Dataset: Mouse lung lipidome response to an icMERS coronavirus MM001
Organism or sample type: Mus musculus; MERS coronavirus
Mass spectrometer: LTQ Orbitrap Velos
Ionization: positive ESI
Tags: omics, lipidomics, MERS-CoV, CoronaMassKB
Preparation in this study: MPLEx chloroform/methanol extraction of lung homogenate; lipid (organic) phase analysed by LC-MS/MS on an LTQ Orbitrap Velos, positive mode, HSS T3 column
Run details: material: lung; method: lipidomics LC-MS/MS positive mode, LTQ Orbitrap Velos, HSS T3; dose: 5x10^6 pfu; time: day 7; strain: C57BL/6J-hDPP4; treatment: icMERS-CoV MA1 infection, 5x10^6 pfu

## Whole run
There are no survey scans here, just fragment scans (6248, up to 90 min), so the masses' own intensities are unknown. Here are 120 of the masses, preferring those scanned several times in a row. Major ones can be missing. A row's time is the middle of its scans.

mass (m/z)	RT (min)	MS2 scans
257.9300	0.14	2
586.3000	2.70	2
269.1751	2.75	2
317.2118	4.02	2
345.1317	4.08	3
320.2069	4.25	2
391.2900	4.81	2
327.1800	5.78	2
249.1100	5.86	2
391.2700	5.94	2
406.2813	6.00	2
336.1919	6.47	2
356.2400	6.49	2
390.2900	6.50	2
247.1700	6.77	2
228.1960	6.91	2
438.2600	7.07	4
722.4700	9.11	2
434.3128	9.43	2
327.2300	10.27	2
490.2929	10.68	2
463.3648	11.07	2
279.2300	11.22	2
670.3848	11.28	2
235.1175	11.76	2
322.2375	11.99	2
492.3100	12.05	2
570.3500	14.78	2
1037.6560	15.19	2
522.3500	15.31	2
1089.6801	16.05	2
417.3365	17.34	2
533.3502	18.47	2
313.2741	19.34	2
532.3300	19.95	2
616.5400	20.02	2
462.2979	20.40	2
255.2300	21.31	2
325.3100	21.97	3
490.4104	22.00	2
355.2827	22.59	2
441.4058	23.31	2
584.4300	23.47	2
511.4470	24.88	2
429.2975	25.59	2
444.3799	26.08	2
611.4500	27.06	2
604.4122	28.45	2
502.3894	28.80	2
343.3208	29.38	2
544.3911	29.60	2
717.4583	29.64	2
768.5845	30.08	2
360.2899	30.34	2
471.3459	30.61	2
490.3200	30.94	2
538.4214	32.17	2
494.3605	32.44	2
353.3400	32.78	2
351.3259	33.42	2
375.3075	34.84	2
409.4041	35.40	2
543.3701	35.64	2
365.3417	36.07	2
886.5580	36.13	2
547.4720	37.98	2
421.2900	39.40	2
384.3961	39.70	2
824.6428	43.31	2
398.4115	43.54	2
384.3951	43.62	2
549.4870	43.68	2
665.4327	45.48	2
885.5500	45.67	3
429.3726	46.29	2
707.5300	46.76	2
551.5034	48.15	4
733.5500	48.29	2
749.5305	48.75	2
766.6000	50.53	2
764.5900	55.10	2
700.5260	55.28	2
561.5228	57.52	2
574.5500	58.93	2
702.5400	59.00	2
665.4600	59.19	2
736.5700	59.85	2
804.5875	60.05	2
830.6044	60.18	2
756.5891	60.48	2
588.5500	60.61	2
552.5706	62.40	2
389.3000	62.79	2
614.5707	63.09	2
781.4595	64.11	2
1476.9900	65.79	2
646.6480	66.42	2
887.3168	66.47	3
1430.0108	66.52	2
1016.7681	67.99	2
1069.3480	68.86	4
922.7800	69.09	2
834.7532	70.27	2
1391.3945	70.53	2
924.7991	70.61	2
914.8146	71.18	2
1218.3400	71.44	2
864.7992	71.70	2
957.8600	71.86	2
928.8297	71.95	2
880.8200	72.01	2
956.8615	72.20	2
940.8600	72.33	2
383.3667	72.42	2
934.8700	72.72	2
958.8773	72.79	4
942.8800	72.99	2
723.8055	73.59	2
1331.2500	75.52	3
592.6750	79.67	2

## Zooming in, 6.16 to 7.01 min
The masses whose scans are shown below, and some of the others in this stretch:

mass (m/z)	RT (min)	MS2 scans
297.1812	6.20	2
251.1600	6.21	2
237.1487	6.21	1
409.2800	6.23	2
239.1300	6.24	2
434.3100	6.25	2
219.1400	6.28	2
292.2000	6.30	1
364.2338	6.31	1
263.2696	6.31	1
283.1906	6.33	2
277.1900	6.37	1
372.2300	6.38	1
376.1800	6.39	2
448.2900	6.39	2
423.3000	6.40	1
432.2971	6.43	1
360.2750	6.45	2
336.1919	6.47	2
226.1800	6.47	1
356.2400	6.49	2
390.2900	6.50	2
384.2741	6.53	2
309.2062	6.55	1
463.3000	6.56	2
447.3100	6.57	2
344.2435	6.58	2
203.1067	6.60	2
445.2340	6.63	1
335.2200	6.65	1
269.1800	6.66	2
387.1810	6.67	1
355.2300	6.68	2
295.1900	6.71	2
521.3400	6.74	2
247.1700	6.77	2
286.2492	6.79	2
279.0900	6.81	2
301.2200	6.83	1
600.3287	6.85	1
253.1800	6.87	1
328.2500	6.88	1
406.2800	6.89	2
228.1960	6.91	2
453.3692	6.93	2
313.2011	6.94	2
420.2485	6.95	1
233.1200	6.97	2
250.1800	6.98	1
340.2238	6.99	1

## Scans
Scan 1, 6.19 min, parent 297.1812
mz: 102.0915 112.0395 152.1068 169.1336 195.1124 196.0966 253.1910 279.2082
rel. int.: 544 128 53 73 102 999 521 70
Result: Ion formula C15H25N2O4+; adduct and structure open. Confidence 0.98.
Annotated peaks: 253.1910 C14H25N2O2+ (loss of CO2); 196.0966 C10H14NO3+; 195.1124 C10H15N2O2+; 169.1336 C9H17N2O+; 152.1068 C9H14NO+; 112.0395 C5H6NO2+; 102.0915 C5H12NO+

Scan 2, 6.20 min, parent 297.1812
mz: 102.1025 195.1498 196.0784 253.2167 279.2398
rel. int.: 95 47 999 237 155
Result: Ion formula C15H25N2O4+; adduct and structure open. This scan alone may not settle the call. Some main peaks are unassigned, so the spectrum may be mixed.

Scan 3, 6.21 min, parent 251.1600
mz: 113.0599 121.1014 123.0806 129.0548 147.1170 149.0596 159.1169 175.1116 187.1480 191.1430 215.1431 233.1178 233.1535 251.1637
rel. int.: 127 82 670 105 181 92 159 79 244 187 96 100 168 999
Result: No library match. No formula scored well.

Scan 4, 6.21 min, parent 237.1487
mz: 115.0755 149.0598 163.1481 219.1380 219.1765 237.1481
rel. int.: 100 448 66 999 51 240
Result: Ion formula C14H21O3+; adduct and structure open. Confidence 1.00. Class: Organooxygen compounds.
Annotated peaks: 237.1481 C14H21O3+ (precursor); 219.1380 C14H19O2+ (loss of H2O); 163.1481 C12H19+ (loss of C2H2O3); 149.0598 C9H9O2+ (loss of C5H12O); 115.0755 C6H11O2+

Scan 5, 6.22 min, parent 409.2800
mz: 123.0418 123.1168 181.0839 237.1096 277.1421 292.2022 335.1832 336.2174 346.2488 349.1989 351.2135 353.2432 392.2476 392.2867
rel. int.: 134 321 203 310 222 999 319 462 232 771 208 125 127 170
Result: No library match. Tentative formulas, best first: C21H37N4O4+ 0.16. Small ions: 123.1168 C9H15+.

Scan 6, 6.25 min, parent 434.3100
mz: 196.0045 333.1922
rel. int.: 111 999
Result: Tentative composition C22H44NO7+. Confidence 0.51.
Annotated peaks: 333.1922 C16H29O7+

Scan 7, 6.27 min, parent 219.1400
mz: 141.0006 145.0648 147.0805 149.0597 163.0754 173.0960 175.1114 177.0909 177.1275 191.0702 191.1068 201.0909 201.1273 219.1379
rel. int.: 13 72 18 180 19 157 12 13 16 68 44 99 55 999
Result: Likely formula C14H18O2 ([M+H]+, ion C14H19O2+). Confidence 0.82.
Annotated peaks: 219.1379 C14H19O2+ (precursor); 201.1273 C14H17O+ (loss of H2O); 191.1068 C12H15O2+ (loss of C2H4); 177.1275 C12H17O+ (loss of C2H2O); 177.0909 C11H13O2+ (loss of C3H6); 175.1114 C12H15O+ (loss of C2H4O); 173.0960 C12H13O+ (loss of C2H6O); 163.0754 C10H11O2+ (loss of C4H8); 149.0597 C9H9O2+ (loss of C5H10); 147.0805 C10H11O+ (loss of C4H8O); 145.0648 C10H9O+ (loss of C4H10O)

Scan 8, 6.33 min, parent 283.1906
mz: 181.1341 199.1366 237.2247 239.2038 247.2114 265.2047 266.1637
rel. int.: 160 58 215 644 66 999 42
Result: Tentative composition C16H27O4+. This scan alone may not settle the call. Some main peaks are unassigned, so the spectrum may be mixed.

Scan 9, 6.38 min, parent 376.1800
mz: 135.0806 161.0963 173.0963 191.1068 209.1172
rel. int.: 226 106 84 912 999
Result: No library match. Tentative formulas, best first: C13H30NO11+ 0.34.

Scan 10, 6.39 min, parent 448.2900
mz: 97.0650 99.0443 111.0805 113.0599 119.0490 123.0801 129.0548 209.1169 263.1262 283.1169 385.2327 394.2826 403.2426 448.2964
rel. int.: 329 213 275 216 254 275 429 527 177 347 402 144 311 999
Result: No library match. No formula scored well.

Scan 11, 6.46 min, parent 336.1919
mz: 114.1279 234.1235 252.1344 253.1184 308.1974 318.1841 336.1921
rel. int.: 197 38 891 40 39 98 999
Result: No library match. Tentative formulas, best first: C17H26N3O4+ 0.78; C15H31NO5P+ 0.12. Top candidate: [M+H]+ of C17H25N3O4. Under C17H26N3O4+: peaks explained: 308.1974 C16H26N3O3+, 253.1184 C12H17N2O4+, 252.1344 C12H18N3O3+, 234.1235 C12H16N3O2+, 114.1279 C7H16N+.

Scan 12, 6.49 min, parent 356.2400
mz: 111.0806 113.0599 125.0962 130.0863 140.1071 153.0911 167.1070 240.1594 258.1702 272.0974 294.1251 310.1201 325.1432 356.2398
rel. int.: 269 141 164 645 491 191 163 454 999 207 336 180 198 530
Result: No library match. Tentative formulas, best first: C19H34NO5+ 0.09.

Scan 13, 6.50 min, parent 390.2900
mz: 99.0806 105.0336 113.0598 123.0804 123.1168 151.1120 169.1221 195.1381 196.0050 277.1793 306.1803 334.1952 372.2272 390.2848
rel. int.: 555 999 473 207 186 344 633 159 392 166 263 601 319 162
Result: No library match. No formula scored well. Small ions: 123.1168 C9H15+.

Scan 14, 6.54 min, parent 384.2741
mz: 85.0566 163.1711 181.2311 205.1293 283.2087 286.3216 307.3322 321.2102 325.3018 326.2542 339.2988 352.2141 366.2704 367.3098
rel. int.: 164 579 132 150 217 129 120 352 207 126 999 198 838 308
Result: Tentative composition C21H38NO5+. This scan alone may not settle the call.

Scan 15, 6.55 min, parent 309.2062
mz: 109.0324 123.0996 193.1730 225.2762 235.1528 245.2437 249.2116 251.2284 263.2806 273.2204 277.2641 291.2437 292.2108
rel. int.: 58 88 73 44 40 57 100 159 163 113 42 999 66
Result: Tentative composition C18H29O4+. This scan alone may not settle the call. Some main peaks are unassigned, so the spectrum may be mixed.

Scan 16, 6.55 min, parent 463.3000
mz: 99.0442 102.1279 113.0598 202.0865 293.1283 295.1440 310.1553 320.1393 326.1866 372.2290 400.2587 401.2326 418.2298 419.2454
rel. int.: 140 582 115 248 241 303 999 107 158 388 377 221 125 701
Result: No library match. No formula scored well. Small ions: 102.1279 C6H16N+.

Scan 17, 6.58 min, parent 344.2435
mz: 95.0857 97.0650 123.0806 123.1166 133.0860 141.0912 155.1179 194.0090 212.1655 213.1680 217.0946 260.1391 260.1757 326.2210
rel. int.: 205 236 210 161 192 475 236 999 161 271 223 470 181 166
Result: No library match. No formula scored well. Small ions: 123.1166 C9H15+, 95.0857 C7H11+.

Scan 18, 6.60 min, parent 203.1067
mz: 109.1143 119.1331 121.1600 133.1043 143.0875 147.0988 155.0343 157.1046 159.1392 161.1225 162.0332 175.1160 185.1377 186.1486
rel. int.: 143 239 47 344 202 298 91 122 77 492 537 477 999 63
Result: Tentative composition C13H15O2+. The call may need more than this one scan. Some main peaks are unassigned, so the spectrum may be mixed.

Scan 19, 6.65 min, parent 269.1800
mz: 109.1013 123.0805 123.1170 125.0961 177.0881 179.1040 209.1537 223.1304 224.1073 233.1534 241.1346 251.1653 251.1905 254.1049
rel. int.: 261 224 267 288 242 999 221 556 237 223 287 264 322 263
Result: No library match. No formula scored well. Small ions: 123.1170 C9H15+, 109.1013 C8H13+.

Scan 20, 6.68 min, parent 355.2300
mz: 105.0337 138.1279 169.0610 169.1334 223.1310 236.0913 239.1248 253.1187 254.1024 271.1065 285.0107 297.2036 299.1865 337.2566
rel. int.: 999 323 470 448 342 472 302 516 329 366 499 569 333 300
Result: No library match. No formula scored well. Small ions: 138.1279 C9H16N+.

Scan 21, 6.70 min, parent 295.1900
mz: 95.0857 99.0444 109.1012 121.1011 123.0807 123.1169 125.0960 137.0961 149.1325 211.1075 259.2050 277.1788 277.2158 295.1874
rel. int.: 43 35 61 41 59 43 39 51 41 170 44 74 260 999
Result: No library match. No formula scored well. Precursor loses H2O to 277.1788, C6H10O4 to 149.1325. Small ions: 149.1325 C11H17+, 123.1169 C9H15+, 121.1011 C9H13+, 109.1012 C8H13+, 95.0857 C7H11+.

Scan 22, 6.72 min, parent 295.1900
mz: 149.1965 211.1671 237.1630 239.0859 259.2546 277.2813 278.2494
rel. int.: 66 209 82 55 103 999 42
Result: Ion formula C17H27O4+; adduct and structure open. This scan alone may not settle the call. Some main peaks are unassigned, so the spectrum may be mixed.

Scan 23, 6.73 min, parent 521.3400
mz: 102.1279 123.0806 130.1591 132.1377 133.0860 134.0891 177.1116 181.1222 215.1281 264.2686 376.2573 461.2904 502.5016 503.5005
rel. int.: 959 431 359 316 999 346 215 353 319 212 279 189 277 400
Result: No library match. No formula scored well. Small ions: 132.1377 C7H18NO+, 130.1591 C8H20N+, 102.1279 C6H16N+.

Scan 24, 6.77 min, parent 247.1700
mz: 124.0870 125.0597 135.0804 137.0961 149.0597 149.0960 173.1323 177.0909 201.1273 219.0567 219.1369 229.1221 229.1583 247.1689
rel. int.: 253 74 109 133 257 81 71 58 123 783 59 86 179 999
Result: Tentative composition C16H23O2+.

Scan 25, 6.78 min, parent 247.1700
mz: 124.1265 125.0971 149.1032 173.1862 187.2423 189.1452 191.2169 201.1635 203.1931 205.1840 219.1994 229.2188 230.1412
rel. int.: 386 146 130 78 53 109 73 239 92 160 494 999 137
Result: Tentative composition C16H23O2+. This scan alone may not settle the call. Some main peaks are unassigned, so the spectrum may be mixed.

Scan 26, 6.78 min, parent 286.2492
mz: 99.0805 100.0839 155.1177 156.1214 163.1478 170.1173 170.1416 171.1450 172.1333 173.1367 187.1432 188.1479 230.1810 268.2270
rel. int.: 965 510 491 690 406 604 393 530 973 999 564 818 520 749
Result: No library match. No formula scored well. Small ions: 163.1478 C12H19+.

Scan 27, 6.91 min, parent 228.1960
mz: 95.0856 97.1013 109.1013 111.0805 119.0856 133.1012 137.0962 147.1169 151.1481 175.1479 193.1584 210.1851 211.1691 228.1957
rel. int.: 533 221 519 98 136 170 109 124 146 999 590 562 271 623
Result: Ion formula C13H26NO2+; adduct and structure open. Confidence 1.00. Class: Fatty Acyls.
Annotated peaks: 228.1957 C13H26NO2+ (precursor); 211.1691 C13H23O2+ (loss of NH3); 210.1851 C13H24NO+ (loss of H2O); 193.1584 C13H21O+ (loss of H2O + NH3); 175.1479 C13H19+ (loss of 2 H2O + NH3); 151.1481 C11H19+ (loss of C2H7NO2); 147.1169 C11H15+; 133.1012 C10H13+; 119.0856 C9H11+; 111.0805 C7H11O+; 109.1013 C8H13+; 97.1013 C7H13+; 95.0856 C7H11+

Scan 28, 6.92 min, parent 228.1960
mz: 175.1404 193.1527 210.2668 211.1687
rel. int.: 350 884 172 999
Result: Ion formula C13H26NO2+; adduct and structure open. This scan alone may not settle the call. Some main peaks are unassigned, so the spectrum may be mixed.

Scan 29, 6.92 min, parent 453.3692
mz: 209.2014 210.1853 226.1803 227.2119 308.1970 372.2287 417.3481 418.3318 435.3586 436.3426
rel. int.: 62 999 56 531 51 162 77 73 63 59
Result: Tentative composition C26H49N2O4+. Confidence 0.85.
Annotated peaks: 436.3426 C26H46NO4+ (loss of NH3); 435.3586 C26H47N2O3+ (loss of H2O); 418.3318 C26H44NO3+ (loss of H2O + NH3); 417.3481 C26H45N2O2+ (loss of 2 H2O); 227.2119 C13H27N2O+; 226.1803 C13H24NO2+; 210.1853 C13H24NO+; 209.2014 C13H25N2+

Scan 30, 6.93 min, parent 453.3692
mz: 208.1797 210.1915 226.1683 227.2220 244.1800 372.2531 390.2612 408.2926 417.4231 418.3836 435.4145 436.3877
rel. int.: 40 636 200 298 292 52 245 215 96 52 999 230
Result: Tentative composition C26H49N2O4+. This scan alone may not settle the call. Some main peaks are unassigned, so the spectrum may be mixed.

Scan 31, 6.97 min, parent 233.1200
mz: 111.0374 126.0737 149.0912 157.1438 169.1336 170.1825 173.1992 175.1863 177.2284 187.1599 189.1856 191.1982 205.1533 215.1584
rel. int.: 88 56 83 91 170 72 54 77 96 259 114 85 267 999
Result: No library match. No formula scored well. Small ions: 149.0912 C5H13N2O3+.

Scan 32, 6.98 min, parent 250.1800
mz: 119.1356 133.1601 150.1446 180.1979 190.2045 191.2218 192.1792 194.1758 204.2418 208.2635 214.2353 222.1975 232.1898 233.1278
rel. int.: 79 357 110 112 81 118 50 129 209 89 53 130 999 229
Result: Tentative composition C15H24NO2+. Some main peaks are unassigned, so the spectrum may be mixed.

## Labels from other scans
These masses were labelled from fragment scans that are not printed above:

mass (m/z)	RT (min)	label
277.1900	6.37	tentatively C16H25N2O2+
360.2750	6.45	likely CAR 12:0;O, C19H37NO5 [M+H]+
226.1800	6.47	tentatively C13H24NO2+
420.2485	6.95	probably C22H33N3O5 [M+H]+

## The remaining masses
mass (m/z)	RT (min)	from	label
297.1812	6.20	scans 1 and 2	C15H25N2O4+
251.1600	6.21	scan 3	not assigned
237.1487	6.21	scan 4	C14H21O3+
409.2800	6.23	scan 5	not assigned
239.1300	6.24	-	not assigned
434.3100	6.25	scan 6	tentatively C22H44NO7+
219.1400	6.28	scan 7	probably C14H18O2 [M+H]+
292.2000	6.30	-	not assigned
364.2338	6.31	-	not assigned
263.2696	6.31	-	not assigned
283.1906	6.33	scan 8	tentatively C16H27O4+ (the spectrum may be mixed)
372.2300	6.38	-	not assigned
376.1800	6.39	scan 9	not assigned
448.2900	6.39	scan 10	not assigned
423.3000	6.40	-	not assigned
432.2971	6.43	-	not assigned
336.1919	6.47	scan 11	not assigned
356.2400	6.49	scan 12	not assigned
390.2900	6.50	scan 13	not assigned
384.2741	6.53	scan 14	tentatively C21H38NO5+
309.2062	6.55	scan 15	tentatively C18H29O4+ (the spectrum may be mixed)
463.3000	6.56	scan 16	not assigned
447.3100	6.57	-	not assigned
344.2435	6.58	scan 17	not assigned
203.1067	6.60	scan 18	tentatively C13H15O2+ (the spectrum may be mixed)
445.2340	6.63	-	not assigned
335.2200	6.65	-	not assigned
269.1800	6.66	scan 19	not assigned
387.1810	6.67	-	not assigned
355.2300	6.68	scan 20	not assigned
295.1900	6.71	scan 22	probably C17H27O4+ (the spectrum may be mixed)
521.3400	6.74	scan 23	not assigned
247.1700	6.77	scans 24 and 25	tentatively C16H23O2+
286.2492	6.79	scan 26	not assigned
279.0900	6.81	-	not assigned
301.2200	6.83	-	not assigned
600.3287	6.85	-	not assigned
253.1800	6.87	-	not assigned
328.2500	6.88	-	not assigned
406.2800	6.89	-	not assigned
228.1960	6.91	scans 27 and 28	C13H26NO2+
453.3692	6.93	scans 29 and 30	tentatively C26H49N2O4+
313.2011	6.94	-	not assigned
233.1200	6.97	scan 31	not assigned
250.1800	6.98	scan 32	tentatively C15H24NO2+ (the spectrum may be mixed)
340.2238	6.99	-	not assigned